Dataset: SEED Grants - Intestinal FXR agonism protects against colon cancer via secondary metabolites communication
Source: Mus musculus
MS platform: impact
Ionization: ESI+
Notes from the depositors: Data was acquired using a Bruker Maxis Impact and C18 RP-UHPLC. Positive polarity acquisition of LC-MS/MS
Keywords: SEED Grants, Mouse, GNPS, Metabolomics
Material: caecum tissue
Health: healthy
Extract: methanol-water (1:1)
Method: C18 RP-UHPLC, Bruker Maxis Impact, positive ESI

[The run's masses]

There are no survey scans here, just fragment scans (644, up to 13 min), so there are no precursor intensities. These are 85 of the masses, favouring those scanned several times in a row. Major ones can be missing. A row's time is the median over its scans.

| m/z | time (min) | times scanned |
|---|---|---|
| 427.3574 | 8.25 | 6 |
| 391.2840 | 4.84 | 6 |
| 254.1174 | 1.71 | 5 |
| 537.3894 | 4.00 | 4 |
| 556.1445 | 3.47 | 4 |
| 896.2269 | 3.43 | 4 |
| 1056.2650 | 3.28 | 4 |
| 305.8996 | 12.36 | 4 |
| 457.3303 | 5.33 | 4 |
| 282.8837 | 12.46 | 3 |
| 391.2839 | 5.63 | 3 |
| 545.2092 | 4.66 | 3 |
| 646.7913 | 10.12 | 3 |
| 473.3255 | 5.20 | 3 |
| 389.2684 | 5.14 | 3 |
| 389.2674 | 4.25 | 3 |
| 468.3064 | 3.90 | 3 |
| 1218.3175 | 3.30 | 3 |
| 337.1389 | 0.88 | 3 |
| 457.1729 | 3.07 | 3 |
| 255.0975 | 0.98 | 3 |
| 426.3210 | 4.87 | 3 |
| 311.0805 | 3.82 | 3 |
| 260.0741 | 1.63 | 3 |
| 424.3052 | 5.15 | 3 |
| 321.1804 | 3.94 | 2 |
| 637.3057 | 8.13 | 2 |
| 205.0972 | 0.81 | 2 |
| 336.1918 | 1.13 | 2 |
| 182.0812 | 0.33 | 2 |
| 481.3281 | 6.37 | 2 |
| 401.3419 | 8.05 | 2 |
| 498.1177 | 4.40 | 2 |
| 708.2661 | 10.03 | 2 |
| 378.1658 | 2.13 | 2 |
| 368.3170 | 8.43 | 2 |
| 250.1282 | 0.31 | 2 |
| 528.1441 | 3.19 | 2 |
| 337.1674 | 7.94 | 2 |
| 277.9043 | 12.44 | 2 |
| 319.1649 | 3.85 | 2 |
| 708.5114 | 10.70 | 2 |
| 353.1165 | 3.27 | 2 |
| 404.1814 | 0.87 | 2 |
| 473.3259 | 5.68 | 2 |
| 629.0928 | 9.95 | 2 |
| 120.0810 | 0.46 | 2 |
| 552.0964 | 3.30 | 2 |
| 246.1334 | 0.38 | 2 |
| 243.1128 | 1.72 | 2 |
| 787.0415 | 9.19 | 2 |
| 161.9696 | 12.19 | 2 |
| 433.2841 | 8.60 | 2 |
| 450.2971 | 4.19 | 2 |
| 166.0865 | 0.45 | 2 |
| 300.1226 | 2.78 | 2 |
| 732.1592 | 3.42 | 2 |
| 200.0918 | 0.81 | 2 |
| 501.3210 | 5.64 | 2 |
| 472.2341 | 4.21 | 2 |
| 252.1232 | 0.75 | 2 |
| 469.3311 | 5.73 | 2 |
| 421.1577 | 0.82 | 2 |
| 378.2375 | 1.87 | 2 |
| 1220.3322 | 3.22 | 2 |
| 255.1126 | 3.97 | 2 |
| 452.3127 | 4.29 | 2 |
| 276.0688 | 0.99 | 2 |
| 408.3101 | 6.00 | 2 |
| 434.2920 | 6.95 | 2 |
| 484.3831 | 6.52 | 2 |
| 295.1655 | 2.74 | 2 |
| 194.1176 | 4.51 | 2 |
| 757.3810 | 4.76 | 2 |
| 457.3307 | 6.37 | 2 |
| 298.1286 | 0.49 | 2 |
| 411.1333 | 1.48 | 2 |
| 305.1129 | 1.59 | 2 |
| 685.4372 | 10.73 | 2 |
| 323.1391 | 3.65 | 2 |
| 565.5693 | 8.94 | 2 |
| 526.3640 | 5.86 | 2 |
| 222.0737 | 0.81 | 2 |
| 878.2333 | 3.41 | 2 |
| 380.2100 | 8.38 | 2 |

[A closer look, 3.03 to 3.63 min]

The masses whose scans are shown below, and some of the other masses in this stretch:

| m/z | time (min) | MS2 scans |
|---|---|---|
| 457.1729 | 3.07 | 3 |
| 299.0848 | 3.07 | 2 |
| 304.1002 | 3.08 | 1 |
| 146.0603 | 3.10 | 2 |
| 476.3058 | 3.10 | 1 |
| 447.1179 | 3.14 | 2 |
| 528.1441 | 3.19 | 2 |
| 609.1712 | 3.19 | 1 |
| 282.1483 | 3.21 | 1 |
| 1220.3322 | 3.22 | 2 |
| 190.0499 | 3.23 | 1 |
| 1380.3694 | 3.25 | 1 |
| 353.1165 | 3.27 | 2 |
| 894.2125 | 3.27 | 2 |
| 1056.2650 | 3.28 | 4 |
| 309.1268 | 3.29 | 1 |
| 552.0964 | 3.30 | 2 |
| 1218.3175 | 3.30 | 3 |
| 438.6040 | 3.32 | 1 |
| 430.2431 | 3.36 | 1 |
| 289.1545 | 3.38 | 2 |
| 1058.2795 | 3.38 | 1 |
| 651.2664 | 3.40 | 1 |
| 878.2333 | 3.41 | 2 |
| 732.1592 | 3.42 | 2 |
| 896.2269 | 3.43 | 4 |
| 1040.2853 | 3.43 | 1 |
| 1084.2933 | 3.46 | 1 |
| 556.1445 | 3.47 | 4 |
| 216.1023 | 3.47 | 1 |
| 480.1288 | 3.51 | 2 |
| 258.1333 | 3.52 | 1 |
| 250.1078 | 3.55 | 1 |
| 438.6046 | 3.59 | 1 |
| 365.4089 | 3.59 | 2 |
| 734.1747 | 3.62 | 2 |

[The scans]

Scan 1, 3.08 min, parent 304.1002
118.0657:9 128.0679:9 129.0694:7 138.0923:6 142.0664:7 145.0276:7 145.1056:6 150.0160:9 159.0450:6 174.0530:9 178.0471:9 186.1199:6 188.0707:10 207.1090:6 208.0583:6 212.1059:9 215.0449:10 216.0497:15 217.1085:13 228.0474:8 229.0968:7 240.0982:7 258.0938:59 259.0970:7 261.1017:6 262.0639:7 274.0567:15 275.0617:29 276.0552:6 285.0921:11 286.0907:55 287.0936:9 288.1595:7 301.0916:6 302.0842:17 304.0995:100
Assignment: Mass differences fit H2O to 286.0907, C6H8O6 to 128.0679. By mass alone: 138.0923 C8H12NO+, 118.0657 C8H8N+. Formula: undetermined. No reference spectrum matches.

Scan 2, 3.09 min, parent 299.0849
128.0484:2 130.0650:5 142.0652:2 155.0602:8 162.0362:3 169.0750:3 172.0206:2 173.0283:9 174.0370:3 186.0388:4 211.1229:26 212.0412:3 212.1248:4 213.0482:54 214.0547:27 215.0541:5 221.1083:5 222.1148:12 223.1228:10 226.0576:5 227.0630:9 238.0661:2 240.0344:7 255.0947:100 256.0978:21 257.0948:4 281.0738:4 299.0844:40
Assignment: Tentative composition C16H15N2O2S+. (p = 0.72).
Peaks: 299.0844 = precursor; 255.0947 = C15H15N2S+ loss of CO2; 223.1228 = C15H15N2+ loss of CO2S; 222.1148 = C15H14N2+•; 221.1083 = C15H13N2+ loss of CH2O2S; 213.0482 = C12H9N2S+ loss of C4H6O2; 211.1229 = C14H15N2+ loss of C2O2S; 155.0602 = C10H7N2+; 130.0650 = C9H8N+

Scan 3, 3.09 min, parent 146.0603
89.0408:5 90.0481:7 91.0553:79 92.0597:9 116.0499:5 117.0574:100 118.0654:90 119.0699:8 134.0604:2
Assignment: Ion formula C9H8NO+; adduct and structure open. (p = 1.00).
Peaks: 118.0654 = C8H8N+ loss of CO; 117.0574 = C8H7N+•; 116.0499 = C8H6N+ loss of CH2O; 91.0553 = C7H7+ loss of C2HNO

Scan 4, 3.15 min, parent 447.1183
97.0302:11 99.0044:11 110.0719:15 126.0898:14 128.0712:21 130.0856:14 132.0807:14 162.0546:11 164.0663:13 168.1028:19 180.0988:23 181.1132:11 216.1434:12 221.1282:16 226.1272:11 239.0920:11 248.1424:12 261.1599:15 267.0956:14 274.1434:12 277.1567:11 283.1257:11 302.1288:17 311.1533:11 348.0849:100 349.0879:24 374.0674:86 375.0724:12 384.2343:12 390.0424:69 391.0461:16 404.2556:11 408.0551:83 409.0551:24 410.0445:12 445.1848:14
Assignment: By mass alone: 168.1028 C9H14NO2+, 132.0807 C9H10N+, 128.0712 C6H10NO2+. Formula: undetermined. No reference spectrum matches.

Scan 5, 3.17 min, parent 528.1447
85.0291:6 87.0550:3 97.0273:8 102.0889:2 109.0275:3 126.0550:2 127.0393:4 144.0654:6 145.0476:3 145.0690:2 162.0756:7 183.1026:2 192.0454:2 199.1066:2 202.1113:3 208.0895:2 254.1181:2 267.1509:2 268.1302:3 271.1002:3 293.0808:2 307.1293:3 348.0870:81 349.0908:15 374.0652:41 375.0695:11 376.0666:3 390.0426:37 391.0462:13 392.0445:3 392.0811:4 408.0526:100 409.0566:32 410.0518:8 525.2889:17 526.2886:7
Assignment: By mass alone: 144.0654 C6H10NO3+, 85.0291 C4H5O2+. Formula: undetermined. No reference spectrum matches.

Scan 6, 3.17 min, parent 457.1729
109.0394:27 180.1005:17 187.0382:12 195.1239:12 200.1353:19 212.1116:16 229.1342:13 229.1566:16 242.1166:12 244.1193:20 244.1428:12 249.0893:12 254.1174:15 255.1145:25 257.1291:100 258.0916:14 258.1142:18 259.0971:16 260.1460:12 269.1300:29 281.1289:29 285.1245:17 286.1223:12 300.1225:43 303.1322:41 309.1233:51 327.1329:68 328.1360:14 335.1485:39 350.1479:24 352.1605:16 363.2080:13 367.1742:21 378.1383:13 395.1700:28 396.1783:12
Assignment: By mass alone: 109.0394 C5H5N2O+. Ranked ion formulas (unconfirmed): C19H27N6NaO4P+ 0.20. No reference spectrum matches.

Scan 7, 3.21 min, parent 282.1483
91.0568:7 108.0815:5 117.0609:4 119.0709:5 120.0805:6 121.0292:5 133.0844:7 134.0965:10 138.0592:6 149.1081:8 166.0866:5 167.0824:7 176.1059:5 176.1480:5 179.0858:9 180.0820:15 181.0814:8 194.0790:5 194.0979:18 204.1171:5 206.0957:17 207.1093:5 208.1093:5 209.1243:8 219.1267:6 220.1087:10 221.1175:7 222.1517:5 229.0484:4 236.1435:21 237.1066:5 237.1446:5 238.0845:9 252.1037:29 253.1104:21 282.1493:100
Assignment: Ion C18H20NO2+, likely [M+H]+ of C18H19NO2; structure open.

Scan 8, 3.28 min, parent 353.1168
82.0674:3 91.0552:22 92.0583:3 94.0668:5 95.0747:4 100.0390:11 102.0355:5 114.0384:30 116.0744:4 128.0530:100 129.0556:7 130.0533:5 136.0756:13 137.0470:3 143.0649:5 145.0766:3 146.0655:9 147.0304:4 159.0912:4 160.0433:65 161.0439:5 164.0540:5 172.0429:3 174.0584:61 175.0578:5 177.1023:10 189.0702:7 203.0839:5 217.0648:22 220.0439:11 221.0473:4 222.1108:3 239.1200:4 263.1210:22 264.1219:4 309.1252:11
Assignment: Tentatively Benzylpenicilloic acid, CC1(C)SC(C(NC(=O)Cc2ccccc2)C(=O)O)NC1C(=O)O (C16H20N2O5S, [M+H]+). (p = 0.68). Likely class: Carboxylic acids and derivatives.
Peaks: 263.1210 = C14H19N2OS+ loss of C2H2O4; 220.0439 = C11H10NO2S+; 217.0648 = C8H13N2O3S+; 177.1023 = C10H13N2O+; 175.0578 = C11H11S+; 174.0584 = C7H12NO2S+; 164.0540 = C9H10NS+; 160.0433 = C6H10NO2S+; 159.0912 = C10H11N2+; 143.0649 = C6H11N2S+; 136.0756 = C8H10NO+; 128.0530 = C6H10NS+; 114.0384 = C5H8NS+; 100.0390 = C4H6NO2+; 91.0552 = C7H7+
Ranked candidates for C16H20N2O5S [M+H]+: Benzylpenicilloic acid, CC1(C)SC(C(NC(=O)Cc2ccccc2)C(=O)O)NC1C(=O)O (0.68); CC1(C)C(C(=O)O)N2C(=O)C(NC(=O)Cc3ccccc3)C2[SH]1O (0.07); none of these (0.25)

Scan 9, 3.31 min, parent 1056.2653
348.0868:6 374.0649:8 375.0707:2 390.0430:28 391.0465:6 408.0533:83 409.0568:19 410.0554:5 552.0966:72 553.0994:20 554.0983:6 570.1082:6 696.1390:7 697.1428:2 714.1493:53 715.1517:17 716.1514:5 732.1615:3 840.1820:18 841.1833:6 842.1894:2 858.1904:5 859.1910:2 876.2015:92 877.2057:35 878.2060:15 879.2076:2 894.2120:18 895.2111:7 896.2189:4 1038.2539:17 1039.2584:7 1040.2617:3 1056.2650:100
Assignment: Mass differences fit C6H10O5 to 894.2120, C6H12O6 to 876.2015. Formula: undetermined. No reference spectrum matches.

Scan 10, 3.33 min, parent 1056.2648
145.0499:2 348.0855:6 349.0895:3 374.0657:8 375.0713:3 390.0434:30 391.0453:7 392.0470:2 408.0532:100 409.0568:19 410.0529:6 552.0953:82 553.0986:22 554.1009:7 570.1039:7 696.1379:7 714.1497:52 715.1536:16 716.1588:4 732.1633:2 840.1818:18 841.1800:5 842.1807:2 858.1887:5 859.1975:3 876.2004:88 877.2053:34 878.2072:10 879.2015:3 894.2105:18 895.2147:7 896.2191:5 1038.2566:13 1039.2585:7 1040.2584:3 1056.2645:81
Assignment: Mass differences fit H2O to 1038.2566, C6H12O6 to 876.2004. Formula: undetermined. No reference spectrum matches.

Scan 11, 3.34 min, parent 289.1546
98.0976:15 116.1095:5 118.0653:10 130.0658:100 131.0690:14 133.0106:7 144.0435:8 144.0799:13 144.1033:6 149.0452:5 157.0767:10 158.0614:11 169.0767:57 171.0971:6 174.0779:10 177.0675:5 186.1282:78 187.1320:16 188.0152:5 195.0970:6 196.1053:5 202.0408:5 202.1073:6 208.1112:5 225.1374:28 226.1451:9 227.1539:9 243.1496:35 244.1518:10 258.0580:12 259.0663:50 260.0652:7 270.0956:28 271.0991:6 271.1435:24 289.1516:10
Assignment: Ion C16H21N2O3+, likely [M+H]+ of C16H20N2O3; structure open. (p = 0.92).
Peaks: 271.1435 = C16H19N2O2+ loss of H2O; 243.1496 = C15H19N2O+ loss of CH2O2; 227.1539 = C15H19N2+ loss of CH2O3; 225.1374 = C12H19NO3+•; 186.1282 = C13H16N+; 169.0767 = C11H9N2+; 157.0767 = C10H9N2+; 130.0658 = C9H8N+; 118.0653 = C8H8N+; 98.0976 = C6H12N+

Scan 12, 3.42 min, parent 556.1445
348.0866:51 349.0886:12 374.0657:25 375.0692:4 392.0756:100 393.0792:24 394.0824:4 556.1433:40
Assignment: Ranked ion formulas (unconfirmed): C25H27NNaO12+ 0.15; C19H30N3O14S+ 0.14. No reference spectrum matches.

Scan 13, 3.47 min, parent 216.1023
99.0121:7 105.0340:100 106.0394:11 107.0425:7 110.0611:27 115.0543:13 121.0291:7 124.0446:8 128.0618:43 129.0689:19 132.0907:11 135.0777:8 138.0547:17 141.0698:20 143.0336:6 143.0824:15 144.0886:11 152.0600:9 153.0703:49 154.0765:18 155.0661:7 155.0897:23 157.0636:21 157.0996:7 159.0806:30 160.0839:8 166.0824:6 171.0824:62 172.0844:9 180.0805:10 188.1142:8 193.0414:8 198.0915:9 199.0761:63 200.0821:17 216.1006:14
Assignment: Ion C13H14NO2+, likely [M+H]+ of C13H13NO2; structure open. (p = 0.74).
Peaks: 216.1006 = precursor; 199.0761 = C13H11O2+ loss of NH3; 198.0915 = C13H12NO+ loss of H2O; 180.0805 = C13H10N+ loss of 2 H2O; 159.0806 = C11H11O+ loss of C2H3NO; 153.0703 = C12H9+ loss of CH5NO2; 141.0698 = C11H9+ loss of C2H5NO2; 138.0547 = C7H8NO2+ loss of C6H6; 128.0618 = C10H8+•; 121.0291 = C7H5O2+ loss of C6H9N; 115.0543 = C9H7+; 110.0611 = C6H8NO+; 105.0340 = C7H5O+

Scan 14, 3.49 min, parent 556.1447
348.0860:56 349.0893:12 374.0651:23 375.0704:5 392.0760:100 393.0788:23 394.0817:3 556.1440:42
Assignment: Ranked ion formulas (unconfirmed): C19H30N3O14S+ 0.14. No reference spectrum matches.

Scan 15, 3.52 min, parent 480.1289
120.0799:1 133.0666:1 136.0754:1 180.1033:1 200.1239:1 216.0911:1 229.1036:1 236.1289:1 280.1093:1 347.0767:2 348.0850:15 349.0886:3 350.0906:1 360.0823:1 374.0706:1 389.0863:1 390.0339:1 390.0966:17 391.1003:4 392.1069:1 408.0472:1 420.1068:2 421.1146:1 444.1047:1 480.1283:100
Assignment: Ion C25H22NO9+, likely [M+H]+ of C25H21NO9; structure open. (p = 0.83).
Peaks: 480.1283 = precursor; 420.1068 = C23H18NO7+ loss of C2H4O2; 390.0966 = C22H16NO6+ loss of C3H6O3; 348.0850 = C17H16O8+•; 347.0767 = C17H15O8+; 136.0754 = C8H10NO+
Ranked candidates for C25H21NO9 [M+H]+: O=C1OC2(c3ccc(O)cc3Oc3cc(O)ccc32)c2ccc(NC3OCC(O)C(O)C3O)cc21 (in silico) (0.10); O=C1OC2(c3ccc(O)cc3Oc3cc(O)ccc32)c2cc(NC3OCC(O)C(O)C3O)ccc21 (in silico) (0.09); none of these (0.81)

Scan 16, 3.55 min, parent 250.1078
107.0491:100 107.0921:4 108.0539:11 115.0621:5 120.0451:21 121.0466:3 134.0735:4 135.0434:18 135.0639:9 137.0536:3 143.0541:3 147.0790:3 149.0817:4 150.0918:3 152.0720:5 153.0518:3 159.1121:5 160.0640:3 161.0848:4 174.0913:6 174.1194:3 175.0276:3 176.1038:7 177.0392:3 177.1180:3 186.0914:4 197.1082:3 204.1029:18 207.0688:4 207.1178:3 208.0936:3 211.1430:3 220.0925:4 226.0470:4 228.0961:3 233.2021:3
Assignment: Tentative composition C13H16NO4+. (p = 0.68).
Peaks: 204.1029 = C12H14NO2+ loss of CH2O2; 186.0914 = C12H12NO+ loss of CH2O2 + H2O; 174.0913 = C11H12NO+ loss of C2H4O3; 135.0434 = C8H7O2+; 120.0451 = C7H6NO+; 107.0491 = C7H7O+

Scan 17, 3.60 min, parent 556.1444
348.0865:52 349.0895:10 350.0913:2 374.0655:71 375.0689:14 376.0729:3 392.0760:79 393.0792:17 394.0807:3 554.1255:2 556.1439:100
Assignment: Ranked ion formulas (unconfirmed): C19H30N3O14S+ 0.22; C25H27NNaO12+ 0.17. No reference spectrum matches.

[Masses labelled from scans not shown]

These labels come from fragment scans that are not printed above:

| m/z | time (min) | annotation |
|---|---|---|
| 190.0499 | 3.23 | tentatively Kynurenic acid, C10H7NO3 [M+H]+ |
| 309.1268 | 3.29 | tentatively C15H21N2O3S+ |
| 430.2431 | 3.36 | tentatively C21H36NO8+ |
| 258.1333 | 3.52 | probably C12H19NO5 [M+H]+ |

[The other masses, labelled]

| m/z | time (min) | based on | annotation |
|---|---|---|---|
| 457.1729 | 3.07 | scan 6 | no label |
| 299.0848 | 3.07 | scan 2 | tentatively C16H15N2O2S+ |
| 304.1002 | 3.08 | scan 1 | no label |
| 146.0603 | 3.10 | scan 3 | C9H8NO+ |
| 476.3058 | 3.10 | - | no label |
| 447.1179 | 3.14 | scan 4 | no label |
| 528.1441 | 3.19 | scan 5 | no label |
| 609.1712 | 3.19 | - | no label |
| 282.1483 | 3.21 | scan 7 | probably C18H19NO2 [M+H]+ |
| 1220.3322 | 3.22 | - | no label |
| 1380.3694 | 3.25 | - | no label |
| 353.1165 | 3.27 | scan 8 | tentatively Benzylpenicilloic acid, C16H20N2O5S [M+H]+ |
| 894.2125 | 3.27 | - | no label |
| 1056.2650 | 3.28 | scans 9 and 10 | no label |
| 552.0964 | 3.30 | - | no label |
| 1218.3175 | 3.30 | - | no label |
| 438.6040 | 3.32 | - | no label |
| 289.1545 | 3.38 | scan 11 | probably C16H20N2O3 [M+H]+ |
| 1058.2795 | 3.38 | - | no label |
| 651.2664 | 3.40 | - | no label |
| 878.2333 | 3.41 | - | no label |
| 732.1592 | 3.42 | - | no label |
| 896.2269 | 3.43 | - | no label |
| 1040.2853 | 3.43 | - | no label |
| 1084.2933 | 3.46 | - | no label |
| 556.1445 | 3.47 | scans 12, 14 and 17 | no label |
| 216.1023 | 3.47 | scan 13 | probably C13H13NO2 [M+H]+ |
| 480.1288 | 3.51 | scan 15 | probably C25H21NO9 [M+H]+ |
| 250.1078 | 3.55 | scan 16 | tentatively C13H16NO4+ |
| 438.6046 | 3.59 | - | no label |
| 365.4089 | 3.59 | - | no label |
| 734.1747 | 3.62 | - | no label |